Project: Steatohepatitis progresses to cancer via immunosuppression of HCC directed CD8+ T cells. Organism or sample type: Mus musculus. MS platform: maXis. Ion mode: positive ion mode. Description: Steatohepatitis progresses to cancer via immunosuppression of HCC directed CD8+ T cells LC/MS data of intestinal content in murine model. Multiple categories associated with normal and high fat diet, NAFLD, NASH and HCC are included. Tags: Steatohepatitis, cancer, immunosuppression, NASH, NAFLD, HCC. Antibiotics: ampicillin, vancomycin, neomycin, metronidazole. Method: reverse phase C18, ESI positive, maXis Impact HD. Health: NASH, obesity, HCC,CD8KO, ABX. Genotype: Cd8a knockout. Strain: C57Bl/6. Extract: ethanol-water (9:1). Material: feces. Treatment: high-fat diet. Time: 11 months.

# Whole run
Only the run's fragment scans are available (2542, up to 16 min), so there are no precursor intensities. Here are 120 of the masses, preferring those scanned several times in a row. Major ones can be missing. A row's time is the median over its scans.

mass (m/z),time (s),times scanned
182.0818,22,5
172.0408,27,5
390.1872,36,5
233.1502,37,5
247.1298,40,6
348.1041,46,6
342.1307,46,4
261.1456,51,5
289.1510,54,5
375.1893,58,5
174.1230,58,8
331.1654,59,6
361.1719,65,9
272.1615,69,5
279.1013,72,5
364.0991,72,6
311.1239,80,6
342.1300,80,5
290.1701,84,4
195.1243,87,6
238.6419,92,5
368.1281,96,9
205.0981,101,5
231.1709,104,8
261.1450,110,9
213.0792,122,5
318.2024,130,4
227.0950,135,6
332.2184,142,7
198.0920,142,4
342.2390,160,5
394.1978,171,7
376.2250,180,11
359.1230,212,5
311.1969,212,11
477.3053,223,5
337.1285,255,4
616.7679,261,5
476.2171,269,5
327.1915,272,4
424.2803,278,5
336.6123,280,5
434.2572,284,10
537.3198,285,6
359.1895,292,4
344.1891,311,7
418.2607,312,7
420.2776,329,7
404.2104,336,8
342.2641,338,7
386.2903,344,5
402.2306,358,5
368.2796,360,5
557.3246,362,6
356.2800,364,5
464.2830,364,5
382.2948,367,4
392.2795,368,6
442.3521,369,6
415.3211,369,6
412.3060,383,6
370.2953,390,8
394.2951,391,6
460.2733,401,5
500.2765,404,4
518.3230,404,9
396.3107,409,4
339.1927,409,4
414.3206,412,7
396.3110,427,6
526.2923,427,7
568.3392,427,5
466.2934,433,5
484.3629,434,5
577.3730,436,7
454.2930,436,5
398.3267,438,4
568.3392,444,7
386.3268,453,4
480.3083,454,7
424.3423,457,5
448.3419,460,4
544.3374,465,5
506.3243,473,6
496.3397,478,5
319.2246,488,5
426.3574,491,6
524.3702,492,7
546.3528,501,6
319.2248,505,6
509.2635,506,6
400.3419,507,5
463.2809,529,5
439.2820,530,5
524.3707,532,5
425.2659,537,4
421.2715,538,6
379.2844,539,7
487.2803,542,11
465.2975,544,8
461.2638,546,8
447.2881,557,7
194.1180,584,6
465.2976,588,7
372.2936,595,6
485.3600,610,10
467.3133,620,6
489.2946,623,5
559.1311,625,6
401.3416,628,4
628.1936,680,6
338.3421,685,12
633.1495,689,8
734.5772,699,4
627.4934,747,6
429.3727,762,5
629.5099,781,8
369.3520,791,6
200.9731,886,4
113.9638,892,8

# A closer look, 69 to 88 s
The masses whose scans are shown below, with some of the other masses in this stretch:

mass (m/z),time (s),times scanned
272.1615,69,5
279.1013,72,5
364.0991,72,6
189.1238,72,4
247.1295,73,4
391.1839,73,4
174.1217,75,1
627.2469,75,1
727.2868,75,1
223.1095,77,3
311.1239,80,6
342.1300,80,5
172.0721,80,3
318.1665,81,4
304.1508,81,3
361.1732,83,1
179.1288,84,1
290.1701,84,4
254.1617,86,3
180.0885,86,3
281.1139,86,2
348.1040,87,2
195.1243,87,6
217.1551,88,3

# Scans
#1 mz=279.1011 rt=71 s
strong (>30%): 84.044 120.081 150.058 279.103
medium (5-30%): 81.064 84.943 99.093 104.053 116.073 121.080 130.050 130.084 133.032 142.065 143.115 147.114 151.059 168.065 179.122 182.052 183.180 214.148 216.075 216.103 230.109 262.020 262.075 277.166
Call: Tentatively gamma-Glutamylmethionine, CSCCC(NC(=O)CCC(N)C(=O)O)C(=O)O (C10H18N2O5S, [M+H]+). This scan alone may not settle the call. Confidence 0.58.
Ranked candidates for C10H18N2O5S [M+H]+: gamma-Glutamylmethionine, CSCCC(NC(=O)CCC(N)C(=O)O)C(=O)O 58% | none of these 42%
Fragment ions: 84.044 C4H6NO+ | 99.093 C5H11N2+ | 104.053 C4H10NS+ | 120.081 C8H10N+ | 121.080 C4H13N2S+ | 130.050 C5H8NO3+ | 133.032 C5H9O2S+ | 142.065 C10H8N+ | 147.114 C6H15N2O2+ | 150.058 C5H12NO2S+ | 168.065 C8H10NO3+ | 179.122 C7H19N2OS+ | 262.075 C10H16NO5S+ | 279.103 C10H19N2O5S+ (precursor)

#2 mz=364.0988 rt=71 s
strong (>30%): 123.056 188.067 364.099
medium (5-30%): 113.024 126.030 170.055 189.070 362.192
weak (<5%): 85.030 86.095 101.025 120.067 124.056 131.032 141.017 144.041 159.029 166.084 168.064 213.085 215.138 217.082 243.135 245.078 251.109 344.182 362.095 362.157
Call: Ion C12H18N3O10+, likely [M+H]+ of C12H17N3O10; structure open. Confidence 0.93.
Ranked candidates for C12H17N3O10 [M+H]+: O=C(O)C1OC(OCCn2c([N+](=O)[O-])cnc2CO)C(O)C(O)C1O 48% | O=C(O)C1OC(OCc2ncc([N+](=O)[O-])n2CCO)C(O)C(O)C1O (in silico) 8% | none of these 44%
Fragment ions: 85.030 C4H5O2+ | 113.024 C5H5O3+ | 123.056 C6H7N2O+ | 126.030 C4H4N3O2+ | 144.041 C4H6N3O3+ | 170.055 C6H8N3O3+ | 188.067 C6H10N3O4+ | 364.099 C12H18N3O10+ (precursor)

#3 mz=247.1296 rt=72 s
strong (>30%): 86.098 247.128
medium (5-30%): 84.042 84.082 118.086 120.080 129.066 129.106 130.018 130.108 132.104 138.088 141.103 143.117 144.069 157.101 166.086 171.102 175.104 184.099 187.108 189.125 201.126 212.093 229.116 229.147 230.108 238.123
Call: Ion C10H19N2O5+, likely [M+H]+ of C10H18N2O5; structure open. Confidence 0.71.
Ranked candidates for C10H18N2O5 [M+H]+: aspartylleucine, CC(C)CC(NC(=O)C(N)CC(=O)O)C(=O)O 14% | gamma-glutamylvaline, CC(C)C(NC(=O)CCC(N)C(=O)O)C(=O)O 5% | Asp-Ile, CCC(C)C(NC(=O)C(N)CC(=O)O)C(=O)O 4% | none of these 77%
Fragment ions: 84.082 C5H10N+ | 86.098 C5H12N+ | 118.086 C5H12NO2+ | 120.080 C8H10N+ | 129.066 C5H9N2O2+ | 141.103 C7H13N2O+ | 143.117 C7H15N2O+ | 166.086 C9H12NO2+ | 171.102 C9H15O3+ | 187.108 C8H15N2O3+ | 189.125 C8H17N2O3+ | 212.093 C10H14NO4+ | 229.116 C10H17N2O4+ | 247.128 C10H19N2O5+ (precursor)

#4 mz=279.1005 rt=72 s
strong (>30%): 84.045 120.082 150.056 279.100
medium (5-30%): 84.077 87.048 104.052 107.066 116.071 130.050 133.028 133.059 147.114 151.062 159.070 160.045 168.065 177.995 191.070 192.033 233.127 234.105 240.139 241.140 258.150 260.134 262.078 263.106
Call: Tentatively gamma-Glutamylmethionine, CSCCC(NC(=O)CCC(N)C(=O)O)C(=O)O (C10H18N2O5S, [M+H]+). This scan alone may not settle the call. Confidence 0.69.
Ranked candidates for C10H18N2O5S [M+H]+: gamma-Glutamylmethionine, CSCCC(NC(=O)CCC(N)C(=O)O)C(=O)O 69% | none of these 31%
Fragment ions: 84.045 C4H6NO+ | 104.052 C4H10NS+ | 116.071 C5H10NO2+ | 120.082 C8H10N+ | 130.050 C5H8NO3+ | 133.028 C8H5O2+ | 133.059 C4H9N2O3+ | 147.114 C6H15N2O2+ | 150.056 C8H8NO2+ | 168.065 C8H10NO3+ | 192.033 C6H10NO4S+ | 279.100 C10H19N2O5S+ (precursor)

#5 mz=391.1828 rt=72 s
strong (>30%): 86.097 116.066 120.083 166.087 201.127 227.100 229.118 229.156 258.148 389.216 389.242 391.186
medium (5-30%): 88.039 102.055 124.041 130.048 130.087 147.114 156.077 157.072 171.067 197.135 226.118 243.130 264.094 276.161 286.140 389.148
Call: Fragments with one fitting formula: 102.055 C4H8NO2+, 88.039 C3H6NO2+, 86.097 C5H12N+. Possible markers: 86.097 (leucine or isoleucine immonium).

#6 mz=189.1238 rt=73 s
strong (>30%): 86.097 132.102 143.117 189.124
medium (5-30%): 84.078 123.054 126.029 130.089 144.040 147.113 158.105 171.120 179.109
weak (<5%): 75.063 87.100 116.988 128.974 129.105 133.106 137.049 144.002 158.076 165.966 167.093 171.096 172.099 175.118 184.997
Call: [M+H]+ of C8H16N2O3; probably Gly-Leu, CC(C)CC(NC(=O)CN)C(=O)O or a near isomer. Confidence 0.74. Class: Carboxylic acids and derivatives.
Ranked candidates for C8H16N2O3 [M+H]+: Gly-Leu, CC(C)CC(NC(=O)CN)C(=O)O 37% | Gly-Ile, CCC(C)C(NC(=O)CN)C(=O)O 4% | none of these 59%
Fragment ions: 86.097 C5H12N+ | 123.054 C6H7N2O+ | 132.102 C6H14NO2+ | 143.117 C7H15N2O+ | 147.113 C6H15N2O2+ | 189.124 C8H17N2O3+ (precursor)

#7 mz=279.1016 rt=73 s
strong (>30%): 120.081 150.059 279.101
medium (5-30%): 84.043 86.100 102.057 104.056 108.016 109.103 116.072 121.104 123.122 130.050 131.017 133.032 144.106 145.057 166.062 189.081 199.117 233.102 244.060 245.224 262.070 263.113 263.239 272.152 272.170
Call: Tentatively gamma-Glutamylmethionine, CSCCC(NC(=O)CCC(N)C(=O)O)C(=O)O or a related isomer (C10H18N2O5S, [M+H]+). Confidence 0.58.
Ranked candidates for C10H18N2O5S [M+H]+: gamma-Glutamylmethionine, CSCCC(NC(=O)CCC(N)C(=O)O)C(=O)O 43% | none of these 57%
Fragment ions: 109.103 C8H13+ | 116.072 C5H10NO2+ | 120.081 C8H10N+ | 130.050 C5H8NO3+ | 131.017 C5H7O2S+ | 133.032 C5H9O2S+ | 150.059 C5H12NO2S+ | 279.101 C10H19N2O5S+ (precursor)

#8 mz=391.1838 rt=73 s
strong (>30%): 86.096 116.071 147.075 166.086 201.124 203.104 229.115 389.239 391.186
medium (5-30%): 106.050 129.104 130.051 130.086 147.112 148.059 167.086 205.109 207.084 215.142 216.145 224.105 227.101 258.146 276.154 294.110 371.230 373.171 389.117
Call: Neutral losses: H2O to 373.171. Fragments with one fitting formula: 129.104 C6H13N2O+, 116.071 C5H10NO2+, 106.050 C3H8NO3+, 86.096 C5H12N+. Possible markers: 86.096 (leucine or isoleucine immonium).

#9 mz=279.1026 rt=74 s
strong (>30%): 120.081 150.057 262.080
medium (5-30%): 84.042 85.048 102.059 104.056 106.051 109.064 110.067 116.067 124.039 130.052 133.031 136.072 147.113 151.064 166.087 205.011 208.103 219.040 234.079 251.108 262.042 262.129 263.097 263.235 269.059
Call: Tentatively gamma-Glutamylmethionine, CSCCC(NC(=O)CCC(N)C(=O)O)C(=O)O (C10H18N2O5S, [M+H]+). Confidence 0.52. Class: Carboxylic acids and derivatives. This scan alone may not settle the call.
Ranked candidates for C10H18N2O5S [M+H]+: gamma-Glutamylmethionine, CSCCC(NC(=O)CCC(N)C(=O)O)C(=O)O 52% | none of these 48%
Fragment ions: 106.051 C3H8NO3+ | 109.064 C7H9O+ | 120.081 C8H10N+ | 124.039 C6H6NO2+ | 133.031 C5H9O2S+ | 147.113 C6H15N2O2+ | 150.057 C5H12NO2S+ | 166.087 C9H12NO2+ | 234.079 C9H16NO4S+ | 251.108 C9H19N2O4S+

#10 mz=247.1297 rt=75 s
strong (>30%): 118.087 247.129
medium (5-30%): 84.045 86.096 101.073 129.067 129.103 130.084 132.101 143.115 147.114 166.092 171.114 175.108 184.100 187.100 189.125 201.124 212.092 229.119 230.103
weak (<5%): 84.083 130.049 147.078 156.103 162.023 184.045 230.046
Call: Ion C10H19N2O5+, likely [M+H]+ of C10H18N2O5; structure open. Confidence 0.82. Class: Carboxylic acids and derivatives.
Ranked candidates for C10H18N2O5 [M+H]+: gamma-glutamylvaline, CC(C)C(NC(=O)CCC(N)C(=O)O)C(=O)O 38% | 2-amino-5-[[(1S)-1-carboxybutyl]amino]-5-oxopentanoic acid, CCCC(NC(=O)CCC(N)C(=O)O)C(=O)O 13% | none of these 49%
Fragment ions: 84.045 C4H6NO+ | 86.096 C5H12N+ | 118.087 C5H12NO2+ | 129.067 C5H9N2O2+ | 129.103 C6H13N2O+ | 130.049 C5H8NO3+ | 132.101 C6H14NO2+ | 147.078 C5H11N2O3+ | 147.114 C6H15N2O2+ | 156.103 C8H14NO2+ | 171.114 C8H15N2O2+ | 175.108 C7H15N2O3+ | 189.125 C8H17N2O3+ | 201.124 C9H17N2O3+ | 212.092 C10H14NO4+ | 229.119 C10H17N2O4+ | 230.103 C10H16NO5+ | 247.129 C10H19N2O5+ (precursor)

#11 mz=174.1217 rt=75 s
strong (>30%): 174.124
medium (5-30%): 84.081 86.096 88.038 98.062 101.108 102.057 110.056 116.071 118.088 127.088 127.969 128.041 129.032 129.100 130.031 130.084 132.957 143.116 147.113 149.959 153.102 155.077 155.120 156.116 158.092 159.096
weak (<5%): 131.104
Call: Neutral losses: CH3NO to 129.100. Fragments with one fitting formula: 88.038 C3H6NO2+, 86.096 C5H12N+, 84.081 C5H10N+. Possible markers: 86.096 (leucine or isoleucine immonium), 84.081 (lysine or pipecolate immonium).

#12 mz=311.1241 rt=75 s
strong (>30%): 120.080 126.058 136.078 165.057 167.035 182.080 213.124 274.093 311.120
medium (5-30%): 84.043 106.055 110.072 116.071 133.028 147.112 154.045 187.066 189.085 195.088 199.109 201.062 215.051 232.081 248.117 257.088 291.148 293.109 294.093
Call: Tentatively Glutamyltyrosine, NC(CCC(=O)NC(Cc1ccc(O)cc1)C(=O)O)C(=O)O or a related isomer (C14H18N2O6, [M+H]+). Confidence 0.58.
Ranked candidates for C14H18N2O6 [M+H]+: Glutamyltyrosine, NC(CCC(=O)NC(Cc1ccc(O)cc1)C(=O)O)C(=O)O 21% | alpha-Glutamyl-Tyrosine, NC(CCC(=O)O)C(=O)NC(Cc1ccc(O)cc1)C(=O)O 7% | none of these 72%
Fragment ions: 84.043 C4H6NO+ | 116.071 C5H10NO2+ | 120.080 C8H10N+ | 133.028 C8H5O2+ | 147.112 C6H15N2O2+ | 167.035 C8H7O4+ | 182.080 C9H12NO3+ | 189.085 C7H13N2O4+ | 199.109 C9H15N2O3+ | 213.124 C10H17N2O3+ | 232.081 C9H14NO6+

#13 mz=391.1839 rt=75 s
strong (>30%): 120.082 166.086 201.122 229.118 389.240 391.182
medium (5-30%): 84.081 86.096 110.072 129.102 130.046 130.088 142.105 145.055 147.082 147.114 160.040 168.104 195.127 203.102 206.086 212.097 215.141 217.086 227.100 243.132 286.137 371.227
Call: Fragments with one fitting formula: 130.088 C6H12NO2+, 86.096 C5H12N+, 84.081 C5H10N+. Possible markers: 86.096 (leucine or isoleucine immonium), 84.081 (lysine or pipecolate immonium).

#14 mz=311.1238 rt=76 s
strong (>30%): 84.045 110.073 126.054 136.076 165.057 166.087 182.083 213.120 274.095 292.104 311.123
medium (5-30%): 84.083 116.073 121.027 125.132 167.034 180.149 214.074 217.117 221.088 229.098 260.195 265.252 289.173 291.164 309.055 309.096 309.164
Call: Tentatively Glutamyltyrosine, NC(CCC(=O)NC(Cc1ccc(O)cc1)C(=O)O)C(=O)O or a related isomer (C14H18N2O6, [M+H]+). This scan alone may not settle the call. Confidence 0.68.
Ranked candidates for C14H18N2O6 [M+H]+: Glutamyltyrosine, NC(CCC(=O)NC(Cc1ccc(O)cc1)C(=O)O)C(=O)O 21% | alpha-Glutamyl-Tyrosine, NC(CCC(=O)O)C(=O)NC(Cc1ccc(O)cc1)C(=O)O 12% | none of these 67%
Fragment ions: 84.045 C4H6NO+ | 121.027 C7H5O2+ | 126.054 C6H8NO2+ | 136.076 C8H10NO+ | 166.087 C9H12NO2+ | 167.034 C8H7O4+ | 182.083 C9H12NO3+ | 229.098 C13H13N2O2+ | 311.123 C14H19N2O6+ (precursor)

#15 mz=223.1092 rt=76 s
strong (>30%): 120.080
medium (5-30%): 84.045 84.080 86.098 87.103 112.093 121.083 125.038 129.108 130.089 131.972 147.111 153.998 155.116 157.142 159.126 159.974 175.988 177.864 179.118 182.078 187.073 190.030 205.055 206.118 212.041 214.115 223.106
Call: Candidate ion formulas, none certain: C11H15N2O3+ 0.12. Fragments with one fitting formula: 147.111 C6H15N2O2+, 86.098 C5H12N+, 84.080 C5H10N+. Possible markers: 86.098 (leucine or isoleucine immonium), 84.080 (lysine or pipecolate immonium).

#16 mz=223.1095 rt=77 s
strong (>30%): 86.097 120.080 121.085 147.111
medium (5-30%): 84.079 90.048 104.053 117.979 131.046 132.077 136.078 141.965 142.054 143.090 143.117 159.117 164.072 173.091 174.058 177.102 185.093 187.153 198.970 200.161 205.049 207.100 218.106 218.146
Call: Best ion formula, uncertain: C11H15N2O3+.

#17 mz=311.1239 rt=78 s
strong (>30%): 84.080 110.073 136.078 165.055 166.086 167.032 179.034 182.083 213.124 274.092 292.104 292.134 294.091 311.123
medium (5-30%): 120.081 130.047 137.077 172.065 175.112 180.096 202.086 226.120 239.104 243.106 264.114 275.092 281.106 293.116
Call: [M+H]+ of C14H18N2O6; probably Glutamyltyrosine, NC(CCC(=O)NC(Cc1ccc(O)cc1)C(=O)O)C(=O)O or a near isomer. Confidence 0.75.
Ranked candidates for C14H18N2O6 [M+H]+: Glutamyltyrosine, NC(CCC(=O)NC(Cc1ccc(O)cc1)C(=O)O)C(=O)O 43% | alpha-Glutamyl-Tyrosine, NC(CCC(=O)O)C(=O)NC(Cc1ccc(O)cc1)C(=O)O 17% | tyrosylglutamic acid, NC(Cc1ccc(O)cc1)C(=O)NC(CCC(=O)O)C(=O)O 6% | none of these 34%
Fragment ions: 84.080 C5H10N+ | 120.081 C8H10N+ | 165.055 C9H9O3+ | 166.086 C9H12NO2+ | 167.032 C8H7O4+ | 175.112 C12H15O+ | 179.034 C9H7O4+ | 202.086 C12H12NO2+ | 213.124 C10H17N2O3+ | 239.104 C11H15N2O4+ | 293.116 C14H17N2O5+ | 311.123 C14H19N2O6+ (precursor)

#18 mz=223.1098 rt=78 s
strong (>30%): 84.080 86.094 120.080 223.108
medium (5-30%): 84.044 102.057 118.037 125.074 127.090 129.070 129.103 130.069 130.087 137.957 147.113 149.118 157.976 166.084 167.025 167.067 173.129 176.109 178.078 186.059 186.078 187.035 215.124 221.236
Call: Fragments with one fitting formula: 129.070 C10H9+, 84.080 C5H10N+. Possible markers: 84.080 (lysine or pipecolate immonium).

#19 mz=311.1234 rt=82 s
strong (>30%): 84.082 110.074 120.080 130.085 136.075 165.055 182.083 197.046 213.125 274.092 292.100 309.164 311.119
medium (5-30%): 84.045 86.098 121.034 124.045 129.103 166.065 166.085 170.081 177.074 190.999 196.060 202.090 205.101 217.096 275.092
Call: Tentatively Glutamyltyrosine, NC(CCC(=O)NC(Cc1ccc(O)cc1)C(=O)O)C(=O)O or a related isomer (C14H18N2O6, [M+H]+). This scan alone may not settle the call. Confidence 0.68.
Ranked candidates for C14H18N2O6 [M+H]+: Glutamyltyrosine, NC(CCC(=O)NC(Cc1ccc(O)cc1)C(=O)O)C(=O)O 21% | alpha-Glutamyl-Tyrosine, NC(CCC(=O)O)C(=O)NC(Cc1ccc(O)cc1)C(=O)O 12% | none of these 67%
Fragment ions: 84.045 C4H6NO+ | 84.082 C5H10N+ | 86.098 C5H12N+ | 120.080 C8H10N+ | 129.103 C6H13N2O+ | 130.085 C6H12NO2+ | 136.075 C8H10NO+ | 165.055 C9H9O3+ | 166.065 C12H8N+ | 166.085 C9H12NO2+ | 170.081 C8H12NO3+ | 177.074 C7H13O5+ | 182.083 C9H12NO3+ | 196.060 C9H10NO4+ | 197.046 C9H9O5+ | 213.125 C10H17N2O3+ | 217.096 C12H13N2O2+

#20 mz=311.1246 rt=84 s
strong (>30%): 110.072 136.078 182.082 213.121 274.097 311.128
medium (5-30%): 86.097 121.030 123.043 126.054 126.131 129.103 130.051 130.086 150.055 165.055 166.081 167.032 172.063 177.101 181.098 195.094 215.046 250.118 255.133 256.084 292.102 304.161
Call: Best ion formula, uncertain: C14H19N2O6+. Confidence 0.58.
Fragment ions: 86.097 C5H12N+ | 121.030 C7H5O2+ | 123.043 C7H7O2+ | 126.054 C6H8NO2+ | 129.103 C6H13N2O+ | 130.051 C5H8NO3+ | 130.086 C6H12NO2+ | 150.055 C8H8NO2+ | 165.055 C9H9O3+ | 167.032 C8H7O4+ | 177.101 C10H13N2O+ | 181.098 C9H13N2O2+ | 182.082 C9H12NO3+ | 215.046 C11H7N2O3+ | 255.133 C12H19N2O4+

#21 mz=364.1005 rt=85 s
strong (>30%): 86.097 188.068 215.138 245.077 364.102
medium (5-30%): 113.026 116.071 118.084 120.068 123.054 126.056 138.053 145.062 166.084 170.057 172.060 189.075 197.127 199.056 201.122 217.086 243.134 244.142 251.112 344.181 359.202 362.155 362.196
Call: Best ion formula, uncertain: C12H18N3O10+. This scan alone may not settle the call. Confidence 0.72.
Ranked candidates for C12H17N3O10 [M+H]+: O=C(O)C1OC(OCCn2c([N+](=O)[O-])cnc2CO)C(O)C(O)C1O 24% | O=C(O)C1OC(OCc2ncc([N+](=O)[O-])n2CCO)C(O)C(O)C1O (in silico) 4% | none of these 72%
Fragment ions: 86.097 C5H12N+ | 116.071 C5H10NO2+ | 123.054 C6H7N2O+ | 126.056 C6H8NO2+ | 145.062 C5H9N2O3+ | 170.057 C6H8N3O3+ | 172.060 C7H10NO4+ | 189.075 C8H13O5+ | 199.056 C4H11N2O7+ | 201.122 C9H17N2O3+ | 245.077 C9H13N2O6+ | 364.102 C12H18N3O10+ (precursor)

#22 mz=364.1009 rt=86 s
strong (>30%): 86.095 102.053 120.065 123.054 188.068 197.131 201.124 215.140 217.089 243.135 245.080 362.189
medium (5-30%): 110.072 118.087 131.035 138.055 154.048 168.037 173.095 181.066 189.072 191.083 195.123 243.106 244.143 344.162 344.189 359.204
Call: Neutral losses: C6H8O6 to 188.068. Fragments with one fitting formula: 120.065 C4H10NO3+, 118.087 C5H12NO2+, 86.095 C5H12N+. Possible markers: 86.095 (leucine or isoleucine immonium).

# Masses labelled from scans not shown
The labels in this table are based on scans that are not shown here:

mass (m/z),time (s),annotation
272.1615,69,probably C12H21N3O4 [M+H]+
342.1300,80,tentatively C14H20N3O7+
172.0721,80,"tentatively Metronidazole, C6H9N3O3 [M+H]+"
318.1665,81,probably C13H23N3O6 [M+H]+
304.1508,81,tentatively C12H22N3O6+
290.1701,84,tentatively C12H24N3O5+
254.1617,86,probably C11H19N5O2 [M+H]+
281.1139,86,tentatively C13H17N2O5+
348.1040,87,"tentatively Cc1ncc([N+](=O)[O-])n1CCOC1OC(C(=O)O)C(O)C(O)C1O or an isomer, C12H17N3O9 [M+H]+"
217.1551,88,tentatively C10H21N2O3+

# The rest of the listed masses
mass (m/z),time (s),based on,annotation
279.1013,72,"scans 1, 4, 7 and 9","tentatively gamma-Glutamylmethionine, C10H18N2O5S [M+H]+"
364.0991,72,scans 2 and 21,probably C12H17N3O10 [M+H]+
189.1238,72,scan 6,"likely Gly-Leu or an isomer, C8H16N2O3 [M+H]+"
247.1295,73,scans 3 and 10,probably C10H18N2O5 [M+H]+
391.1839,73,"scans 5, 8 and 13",unknown
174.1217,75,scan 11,unknown
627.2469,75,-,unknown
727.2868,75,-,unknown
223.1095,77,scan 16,tentatively C11H15N2O3+
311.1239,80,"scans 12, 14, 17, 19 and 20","likely Glutamyltyrosine or an isomer, C14H18N2O6 [M+H]+"
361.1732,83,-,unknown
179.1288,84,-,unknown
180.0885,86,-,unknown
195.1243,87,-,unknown